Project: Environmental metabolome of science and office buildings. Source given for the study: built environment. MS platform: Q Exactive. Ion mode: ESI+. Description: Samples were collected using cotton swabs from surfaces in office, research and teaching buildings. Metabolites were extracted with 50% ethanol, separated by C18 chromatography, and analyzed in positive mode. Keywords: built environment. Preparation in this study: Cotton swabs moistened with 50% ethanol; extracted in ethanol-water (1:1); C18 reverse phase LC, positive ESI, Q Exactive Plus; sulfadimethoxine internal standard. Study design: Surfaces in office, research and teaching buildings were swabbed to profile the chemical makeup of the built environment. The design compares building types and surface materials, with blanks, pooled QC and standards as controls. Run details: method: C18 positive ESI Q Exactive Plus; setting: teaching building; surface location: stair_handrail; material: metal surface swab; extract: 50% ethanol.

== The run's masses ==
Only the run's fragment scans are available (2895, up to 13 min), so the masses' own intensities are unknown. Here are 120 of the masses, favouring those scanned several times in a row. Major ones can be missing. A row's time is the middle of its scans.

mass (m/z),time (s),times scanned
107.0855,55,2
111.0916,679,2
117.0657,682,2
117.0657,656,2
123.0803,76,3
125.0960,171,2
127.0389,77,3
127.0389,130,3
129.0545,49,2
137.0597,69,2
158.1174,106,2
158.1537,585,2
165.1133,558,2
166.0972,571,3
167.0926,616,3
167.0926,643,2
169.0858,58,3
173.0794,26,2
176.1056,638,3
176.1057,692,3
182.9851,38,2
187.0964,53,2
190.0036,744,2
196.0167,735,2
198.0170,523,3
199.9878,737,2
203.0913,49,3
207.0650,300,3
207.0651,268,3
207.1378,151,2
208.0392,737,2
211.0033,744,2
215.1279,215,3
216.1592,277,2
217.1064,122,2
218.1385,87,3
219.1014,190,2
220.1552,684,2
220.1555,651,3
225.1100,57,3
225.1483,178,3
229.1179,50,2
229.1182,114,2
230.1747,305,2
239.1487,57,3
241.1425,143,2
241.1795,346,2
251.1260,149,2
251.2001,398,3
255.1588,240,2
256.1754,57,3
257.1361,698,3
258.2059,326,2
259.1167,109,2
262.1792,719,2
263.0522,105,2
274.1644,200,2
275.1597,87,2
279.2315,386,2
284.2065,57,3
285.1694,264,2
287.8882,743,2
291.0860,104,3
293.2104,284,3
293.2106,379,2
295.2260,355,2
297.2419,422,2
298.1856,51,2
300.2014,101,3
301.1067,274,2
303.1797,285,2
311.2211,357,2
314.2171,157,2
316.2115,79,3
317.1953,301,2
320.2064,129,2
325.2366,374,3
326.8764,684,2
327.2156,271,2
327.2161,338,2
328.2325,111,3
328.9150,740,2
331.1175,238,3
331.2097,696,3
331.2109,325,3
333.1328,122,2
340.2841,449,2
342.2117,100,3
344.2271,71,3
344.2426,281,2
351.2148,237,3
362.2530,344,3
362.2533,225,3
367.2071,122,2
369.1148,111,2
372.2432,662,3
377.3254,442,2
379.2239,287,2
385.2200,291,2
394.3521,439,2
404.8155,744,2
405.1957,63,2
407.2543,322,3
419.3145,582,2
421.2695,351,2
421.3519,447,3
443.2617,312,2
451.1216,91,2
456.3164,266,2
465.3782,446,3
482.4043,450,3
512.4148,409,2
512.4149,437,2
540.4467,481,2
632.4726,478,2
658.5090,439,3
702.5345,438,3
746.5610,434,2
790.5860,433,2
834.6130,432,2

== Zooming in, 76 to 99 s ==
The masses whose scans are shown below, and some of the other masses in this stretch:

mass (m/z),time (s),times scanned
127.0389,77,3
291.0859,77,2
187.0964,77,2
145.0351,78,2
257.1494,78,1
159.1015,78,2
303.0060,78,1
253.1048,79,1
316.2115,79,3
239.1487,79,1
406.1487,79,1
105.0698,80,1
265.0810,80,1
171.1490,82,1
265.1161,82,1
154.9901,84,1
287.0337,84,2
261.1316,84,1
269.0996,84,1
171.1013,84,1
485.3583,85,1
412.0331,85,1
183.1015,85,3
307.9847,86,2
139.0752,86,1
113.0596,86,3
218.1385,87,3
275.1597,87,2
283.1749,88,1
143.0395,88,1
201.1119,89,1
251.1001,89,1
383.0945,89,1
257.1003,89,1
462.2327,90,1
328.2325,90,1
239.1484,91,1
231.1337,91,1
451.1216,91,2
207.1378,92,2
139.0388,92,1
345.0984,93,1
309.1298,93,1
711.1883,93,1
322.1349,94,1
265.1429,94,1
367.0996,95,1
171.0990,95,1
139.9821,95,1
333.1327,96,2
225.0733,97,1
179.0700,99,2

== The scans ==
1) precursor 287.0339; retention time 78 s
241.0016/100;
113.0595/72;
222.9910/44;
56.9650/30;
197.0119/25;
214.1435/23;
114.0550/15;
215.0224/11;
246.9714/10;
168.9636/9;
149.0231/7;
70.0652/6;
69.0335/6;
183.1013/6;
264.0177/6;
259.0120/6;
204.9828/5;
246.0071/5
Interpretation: By mass alone: 114.0550 C5H8NO2+, 113.0595 C6H9O2+, 70.0652 C4H8N+, 69.0335 C4H5O+.

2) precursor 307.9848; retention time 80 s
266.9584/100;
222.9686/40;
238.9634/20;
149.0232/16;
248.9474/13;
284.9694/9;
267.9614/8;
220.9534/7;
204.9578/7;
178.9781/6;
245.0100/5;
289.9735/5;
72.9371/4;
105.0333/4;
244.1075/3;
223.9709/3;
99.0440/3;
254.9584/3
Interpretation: Tentative composition C8H13ClKNO5P+.

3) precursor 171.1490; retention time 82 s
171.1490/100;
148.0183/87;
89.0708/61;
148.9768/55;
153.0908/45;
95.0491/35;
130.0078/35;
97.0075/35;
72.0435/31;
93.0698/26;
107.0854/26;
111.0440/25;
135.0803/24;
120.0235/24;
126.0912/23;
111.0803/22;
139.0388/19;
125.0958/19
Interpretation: Composition C9H19N2O+; not identified further. This scan alone may not settle the call. Much of the strong signal is not assigned to this ion.

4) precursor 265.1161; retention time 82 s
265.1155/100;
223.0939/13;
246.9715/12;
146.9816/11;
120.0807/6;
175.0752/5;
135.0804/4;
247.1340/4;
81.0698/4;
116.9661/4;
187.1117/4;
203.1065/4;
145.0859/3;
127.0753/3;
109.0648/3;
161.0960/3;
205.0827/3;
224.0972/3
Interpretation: By mass alone: 145.0859 C7H13O3+, 135.0804 C9H11O+, 127.0753 C7H11O2+, 120.0807 C8H10N+, 81.0698 C6H9+.

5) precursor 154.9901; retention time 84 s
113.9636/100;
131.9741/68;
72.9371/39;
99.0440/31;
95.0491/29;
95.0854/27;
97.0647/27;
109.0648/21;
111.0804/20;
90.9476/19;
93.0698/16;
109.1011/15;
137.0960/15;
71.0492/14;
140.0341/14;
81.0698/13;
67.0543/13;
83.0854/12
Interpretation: Probably not a sample metabolite as such: iron adduct ion, FeC4H7N2O+.

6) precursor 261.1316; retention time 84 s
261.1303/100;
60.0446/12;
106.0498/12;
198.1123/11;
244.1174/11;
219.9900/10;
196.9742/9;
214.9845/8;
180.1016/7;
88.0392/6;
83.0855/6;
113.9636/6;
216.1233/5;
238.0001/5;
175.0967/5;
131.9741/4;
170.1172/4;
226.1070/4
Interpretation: By mass alone: 170.1172 C9H16NO2+, 88.0392 C3H6NO2+, 83.0855 C6H11+, 60.0446 C2H6NO+.

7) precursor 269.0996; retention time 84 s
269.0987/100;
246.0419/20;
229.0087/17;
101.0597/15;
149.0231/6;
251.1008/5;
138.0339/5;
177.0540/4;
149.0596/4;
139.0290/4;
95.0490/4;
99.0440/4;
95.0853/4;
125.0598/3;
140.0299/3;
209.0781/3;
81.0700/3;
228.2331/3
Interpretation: Neutral losses: C2H4O2 to 209.0781. By mass alone: 125.0598 C7H9O2+, 101.0597 C5H9O2+, 99.0440 C5H7O2+, 95.0853 C7H11+, 95.0490 C6H7O+.

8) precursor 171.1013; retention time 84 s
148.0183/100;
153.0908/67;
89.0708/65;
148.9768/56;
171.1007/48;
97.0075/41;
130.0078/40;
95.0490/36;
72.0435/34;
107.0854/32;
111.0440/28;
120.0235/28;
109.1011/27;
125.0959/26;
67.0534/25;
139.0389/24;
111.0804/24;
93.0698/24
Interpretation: Likely formula C9H14O3 ([M+H]+, ion C9H15O3+).

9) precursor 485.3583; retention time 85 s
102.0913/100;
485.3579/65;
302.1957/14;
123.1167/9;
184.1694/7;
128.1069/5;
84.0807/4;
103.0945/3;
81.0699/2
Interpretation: Assigned ions: 302.1957 C15H28NO5+, 123.1167 C9H15+, 102.0913 C5H12NO+. Likely CC1(C)CC(OC(=O)CCC(=O)OC2CC(C)(C)N(CCO)C(C)(C)C2)CC(C)(C)N1CCO (C26H48N2O6, [M+H]+).
Structure candidates for C26H48N2O6 [M+H]+, most likely first: CC1(C)CC(OC(=O)CCC(=O)OC2CC(C)(C)N(CCO)C(C)(C)C2)CC(C)(C)N1CCO 0.72; CCON1C(C)(C)CC(OC(=O)CCC(=O)OC2CC(C)(C)N(OCC)C(C)(C)C2)CC1(C)C 0.04; something else 0.24

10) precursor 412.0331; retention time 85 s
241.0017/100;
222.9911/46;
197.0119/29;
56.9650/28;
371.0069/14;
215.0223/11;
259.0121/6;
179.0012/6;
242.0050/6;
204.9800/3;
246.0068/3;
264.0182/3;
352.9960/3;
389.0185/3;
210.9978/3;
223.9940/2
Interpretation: Reads as metal adduct ion.

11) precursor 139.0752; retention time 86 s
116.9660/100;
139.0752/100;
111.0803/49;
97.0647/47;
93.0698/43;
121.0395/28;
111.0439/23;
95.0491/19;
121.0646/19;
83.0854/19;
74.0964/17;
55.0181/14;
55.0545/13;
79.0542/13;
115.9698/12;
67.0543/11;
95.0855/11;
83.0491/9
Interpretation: Composition C8H11O2+; not identified further.

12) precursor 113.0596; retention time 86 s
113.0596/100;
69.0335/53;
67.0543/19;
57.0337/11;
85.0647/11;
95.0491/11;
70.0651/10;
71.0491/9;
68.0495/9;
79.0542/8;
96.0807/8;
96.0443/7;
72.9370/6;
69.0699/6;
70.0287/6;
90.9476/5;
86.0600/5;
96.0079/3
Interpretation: Neutral losses: H2O to 95.0491, CO to 85.0647, C2H2O to 71.0491, CH2O2 to 67.0543. By mass alone: 95.0491 C6H7O+, 85.0647 C5H9O+, 69.0335 C4H5O+, 67.0543 C5H7+, 57.0337 C3H5O+.

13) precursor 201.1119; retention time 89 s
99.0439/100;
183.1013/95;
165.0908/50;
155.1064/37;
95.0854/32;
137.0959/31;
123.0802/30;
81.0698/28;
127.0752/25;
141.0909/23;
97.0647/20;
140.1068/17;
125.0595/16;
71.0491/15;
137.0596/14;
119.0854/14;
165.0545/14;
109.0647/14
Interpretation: Composition C10H17O4+; not identified further.

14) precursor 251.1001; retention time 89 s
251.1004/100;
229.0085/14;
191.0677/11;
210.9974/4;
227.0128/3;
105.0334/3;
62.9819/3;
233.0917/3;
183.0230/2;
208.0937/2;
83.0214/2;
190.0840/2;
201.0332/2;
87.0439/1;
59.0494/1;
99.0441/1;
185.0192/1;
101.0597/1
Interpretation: Composition C10H16N2NaO4+; not identified further. Another ion of the same compound would help confirm this.

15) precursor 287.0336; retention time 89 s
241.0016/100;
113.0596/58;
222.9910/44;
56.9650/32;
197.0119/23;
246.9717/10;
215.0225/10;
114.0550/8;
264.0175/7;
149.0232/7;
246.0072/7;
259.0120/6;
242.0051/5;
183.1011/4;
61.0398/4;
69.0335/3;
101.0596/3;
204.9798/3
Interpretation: By mass alone: 114.0550 C5H8NO2+, 113.0596 C6H9O2+.

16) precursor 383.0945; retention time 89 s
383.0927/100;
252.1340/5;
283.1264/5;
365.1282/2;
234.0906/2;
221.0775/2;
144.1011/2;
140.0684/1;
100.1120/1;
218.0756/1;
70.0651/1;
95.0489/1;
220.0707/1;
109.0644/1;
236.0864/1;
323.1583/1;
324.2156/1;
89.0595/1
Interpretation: By mass alone: 109.0644 C7H9O+, 100.1120 C6H14N+, 95.0489 C6H7O+, 89.0595 C4H9O2+, 70.0651 C4H8N+.

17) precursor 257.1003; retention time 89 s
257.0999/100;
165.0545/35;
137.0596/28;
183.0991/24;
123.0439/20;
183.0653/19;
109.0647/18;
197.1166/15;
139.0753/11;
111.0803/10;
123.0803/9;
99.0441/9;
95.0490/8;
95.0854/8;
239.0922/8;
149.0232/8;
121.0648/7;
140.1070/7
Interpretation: Neutral losses: C2H2O3 to 183.0991. By mass alone: 139.0753 C8H11O2+, 137.0596 C8H9O2+, 123.0439 C7H7O2+, 111.0803 C7H11O+, 109.0647 C7H9O+.

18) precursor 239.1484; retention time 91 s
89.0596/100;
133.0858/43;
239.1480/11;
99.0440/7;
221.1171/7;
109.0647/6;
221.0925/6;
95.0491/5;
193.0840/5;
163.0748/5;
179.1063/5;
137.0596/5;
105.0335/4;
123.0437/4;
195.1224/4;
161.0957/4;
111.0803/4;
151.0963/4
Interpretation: Likely pentaethylene glycol, OCCOCCOCCOCCOCCO (C10H22O6, [M+H]+).
Structure candidates for C10H22O6 [M+H]+, most likely first: pentaethylene glycol, OCCOCCOCCOCCOCCO 0.84; something else 0.16

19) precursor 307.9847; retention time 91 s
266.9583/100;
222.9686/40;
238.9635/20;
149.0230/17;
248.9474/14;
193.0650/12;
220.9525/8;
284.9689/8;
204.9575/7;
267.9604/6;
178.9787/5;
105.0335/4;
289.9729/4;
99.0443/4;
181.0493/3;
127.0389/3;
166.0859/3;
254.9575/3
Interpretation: Fragment formulas: 266.9583 C6H10ClKO5P+, 248.9474 C6H8ClKO4P+, 238.9635 C5H10ClKO4P+, 222.9686 C5H10ClKO3P+, 220.9525 C5H8ClKO3P+. Tentative composition C8H13ClKNO5P+.

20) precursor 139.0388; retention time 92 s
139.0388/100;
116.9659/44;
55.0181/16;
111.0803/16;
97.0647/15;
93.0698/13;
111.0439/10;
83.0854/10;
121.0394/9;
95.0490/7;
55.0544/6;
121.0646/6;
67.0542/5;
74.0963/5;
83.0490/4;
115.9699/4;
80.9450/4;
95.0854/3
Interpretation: Composition C7H7O3+; not identified further.

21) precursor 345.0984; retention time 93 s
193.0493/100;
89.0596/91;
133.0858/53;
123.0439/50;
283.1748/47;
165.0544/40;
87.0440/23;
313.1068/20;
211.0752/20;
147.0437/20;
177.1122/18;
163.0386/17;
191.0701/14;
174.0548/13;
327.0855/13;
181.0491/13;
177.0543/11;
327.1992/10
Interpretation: By mass alone: 133.0858 C6H13O3+, 123.0439 C7H7O2+, 89.0596 C4H9O2+, 87.0440 C4H7O2+.

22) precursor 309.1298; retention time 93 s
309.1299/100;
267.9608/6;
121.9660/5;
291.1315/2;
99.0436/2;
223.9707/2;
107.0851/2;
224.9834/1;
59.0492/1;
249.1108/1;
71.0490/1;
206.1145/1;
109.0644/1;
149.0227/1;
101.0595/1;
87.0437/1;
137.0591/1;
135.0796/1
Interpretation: Tentative composition C14H22NaO6+. This scan alone may not settle the call.

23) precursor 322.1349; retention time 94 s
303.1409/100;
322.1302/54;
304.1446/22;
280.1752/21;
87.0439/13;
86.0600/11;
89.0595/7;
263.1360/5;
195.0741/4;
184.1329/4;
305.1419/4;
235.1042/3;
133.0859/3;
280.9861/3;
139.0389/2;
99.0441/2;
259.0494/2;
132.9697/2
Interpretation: By mass alone: 89.0595 C4H9O2+, 87.0439 C4H7O2+, 86.0600 C4H8NO+.

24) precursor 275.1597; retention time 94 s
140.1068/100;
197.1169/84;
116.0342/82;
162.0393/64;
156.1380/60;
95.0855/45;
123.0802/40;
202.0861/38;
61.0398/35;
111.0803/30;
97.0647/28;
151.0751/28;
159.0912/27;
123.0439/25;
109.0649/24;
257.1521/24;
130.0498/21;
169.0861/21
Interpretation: Tentative composition C12H23N2O5+.

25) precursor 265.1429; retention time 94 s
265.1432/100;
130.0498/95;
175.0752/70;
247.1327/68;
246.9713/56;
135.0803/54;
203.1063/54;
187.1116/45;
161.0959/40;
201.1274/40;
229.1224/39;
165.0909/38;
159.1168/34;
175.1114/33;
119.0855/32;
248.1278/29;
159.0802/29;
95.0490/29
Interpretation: Likely formula C15H20O4 ([M+H]+, ion C15H21O4+).

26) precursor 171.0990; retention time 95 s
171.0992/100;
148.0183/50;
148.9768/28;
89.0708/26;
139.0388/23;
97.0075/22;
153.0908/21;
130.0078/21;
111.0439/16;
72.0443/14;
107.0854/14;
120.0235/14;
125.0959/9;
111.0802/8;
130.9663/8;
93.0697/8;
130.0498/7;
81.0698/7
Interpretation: By mass alone: 111.0439 C6H7O2+.

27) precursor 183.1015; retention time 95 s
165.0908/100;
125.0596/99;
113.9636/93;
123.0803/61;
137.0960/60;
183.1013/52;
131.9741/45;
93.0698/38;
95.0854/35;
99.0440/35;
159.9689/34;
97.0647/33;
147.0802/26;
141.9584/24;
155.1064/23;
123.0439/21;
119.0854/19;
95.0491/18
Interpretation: Likely formula C10H14O3 ([M+H]+, ion C10H15O3+).

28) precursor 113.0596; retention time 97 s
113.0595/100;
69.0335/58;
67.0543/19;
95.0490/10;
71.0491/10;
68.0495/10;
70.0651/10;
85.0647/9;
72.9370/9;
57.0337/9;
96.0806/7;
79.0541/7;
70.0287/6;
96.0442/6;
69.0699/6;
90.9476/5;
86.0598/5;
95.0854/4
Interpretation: Neutral losses: H2O to 95.0490, CO to 85.0647, C2H2O to 71.0491, CH2O2 to 67.0543. By mass alone: 95.0490 C6H7O+, 71.0491 C4H7O+, 69.0335 C4H5O+, 68.0495 C4H6N+, 67.0543 C5H7+.

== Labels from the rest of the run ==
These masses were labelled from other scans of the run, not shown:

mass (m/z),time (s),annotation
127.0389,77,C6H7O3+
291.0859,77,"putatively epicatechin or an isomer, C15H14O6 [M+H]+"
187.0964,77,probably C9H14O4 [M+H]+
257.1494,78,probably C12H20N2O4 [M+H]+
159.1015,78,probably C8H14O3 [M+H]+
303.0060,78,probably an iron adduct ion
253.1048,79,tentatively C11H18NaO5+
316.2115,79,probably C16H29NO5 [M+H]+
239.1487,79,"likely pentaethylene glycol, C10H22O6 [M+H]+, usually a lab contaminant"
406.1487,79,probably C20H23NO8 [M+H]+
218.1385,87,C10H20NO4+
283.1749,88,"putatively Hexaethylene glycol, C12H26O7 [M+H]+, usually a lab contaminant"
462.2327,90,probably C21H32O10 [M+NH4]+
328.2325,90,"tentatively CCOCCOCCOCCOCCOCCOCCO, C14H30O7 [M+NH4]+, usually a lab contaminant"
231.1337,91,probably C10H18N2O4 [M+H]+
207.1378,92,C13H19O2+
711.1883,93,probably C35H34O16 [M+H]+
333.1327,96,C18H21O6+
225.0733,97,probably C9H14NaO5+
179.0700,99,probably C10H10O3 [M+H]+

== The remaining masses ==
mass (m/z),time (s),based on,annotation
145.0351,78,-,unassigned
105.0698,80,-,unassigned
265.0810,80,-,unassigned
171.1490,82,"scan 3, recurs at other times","probably C9H19N2O+ (the spectrum may be mixed) (perhaps background, or a peak's tail)"
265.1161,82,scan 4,unassigned
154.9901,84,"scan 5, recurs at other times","probably an iron adduct ion (perhaps background, or a peak's tail)"
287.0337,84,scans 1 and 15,unassigned
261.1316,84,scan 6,unassigned
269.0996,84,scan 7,unassigned
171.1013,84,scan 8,probably C9H14O3 [M+H]+
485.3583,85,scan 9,"likely CC1(C)CC(OC(=O)CCC(=O)OC2CC(C)(C)N(CCO)C(C)(C)C2)CC(C)(C)N1CCO, C26H48N2O6 [M+H]+, usually a lab contaminant"
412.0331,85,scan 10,probably a metal adduct ion
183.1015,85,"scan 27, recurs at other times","probably C10H14O3 [M+H]+ (perhaps background, or a peak's tail)"
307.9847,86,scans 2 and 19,tentatively C8H13ClKNO5P+
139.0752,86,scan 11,C8H11O2+
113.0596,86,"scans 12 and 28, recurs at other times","unassigned (perhaps background, or a peak's tail)"
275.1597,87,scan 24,tentatively C12H23N2O5+
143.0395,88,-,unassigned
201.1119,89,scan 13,C10H17O4+
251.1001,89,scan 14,probably C10H16N2NaO4+
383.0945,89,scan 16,unassigned
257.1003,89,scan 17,unassigned
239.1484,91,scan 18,"likely pentaethylene glycol, C10H22O6 [M+H]+, usually a lab contaminant"
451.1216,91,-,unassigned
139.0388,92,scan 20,probably C7H7O3+
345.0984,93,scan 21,unassigned
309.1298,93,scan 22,tentatively C14H22NaO6+
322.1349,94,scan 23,unassigned
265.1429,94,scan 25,probably C15H20O4 [M+H]+
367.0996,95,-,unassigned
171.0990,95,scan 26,unassigned
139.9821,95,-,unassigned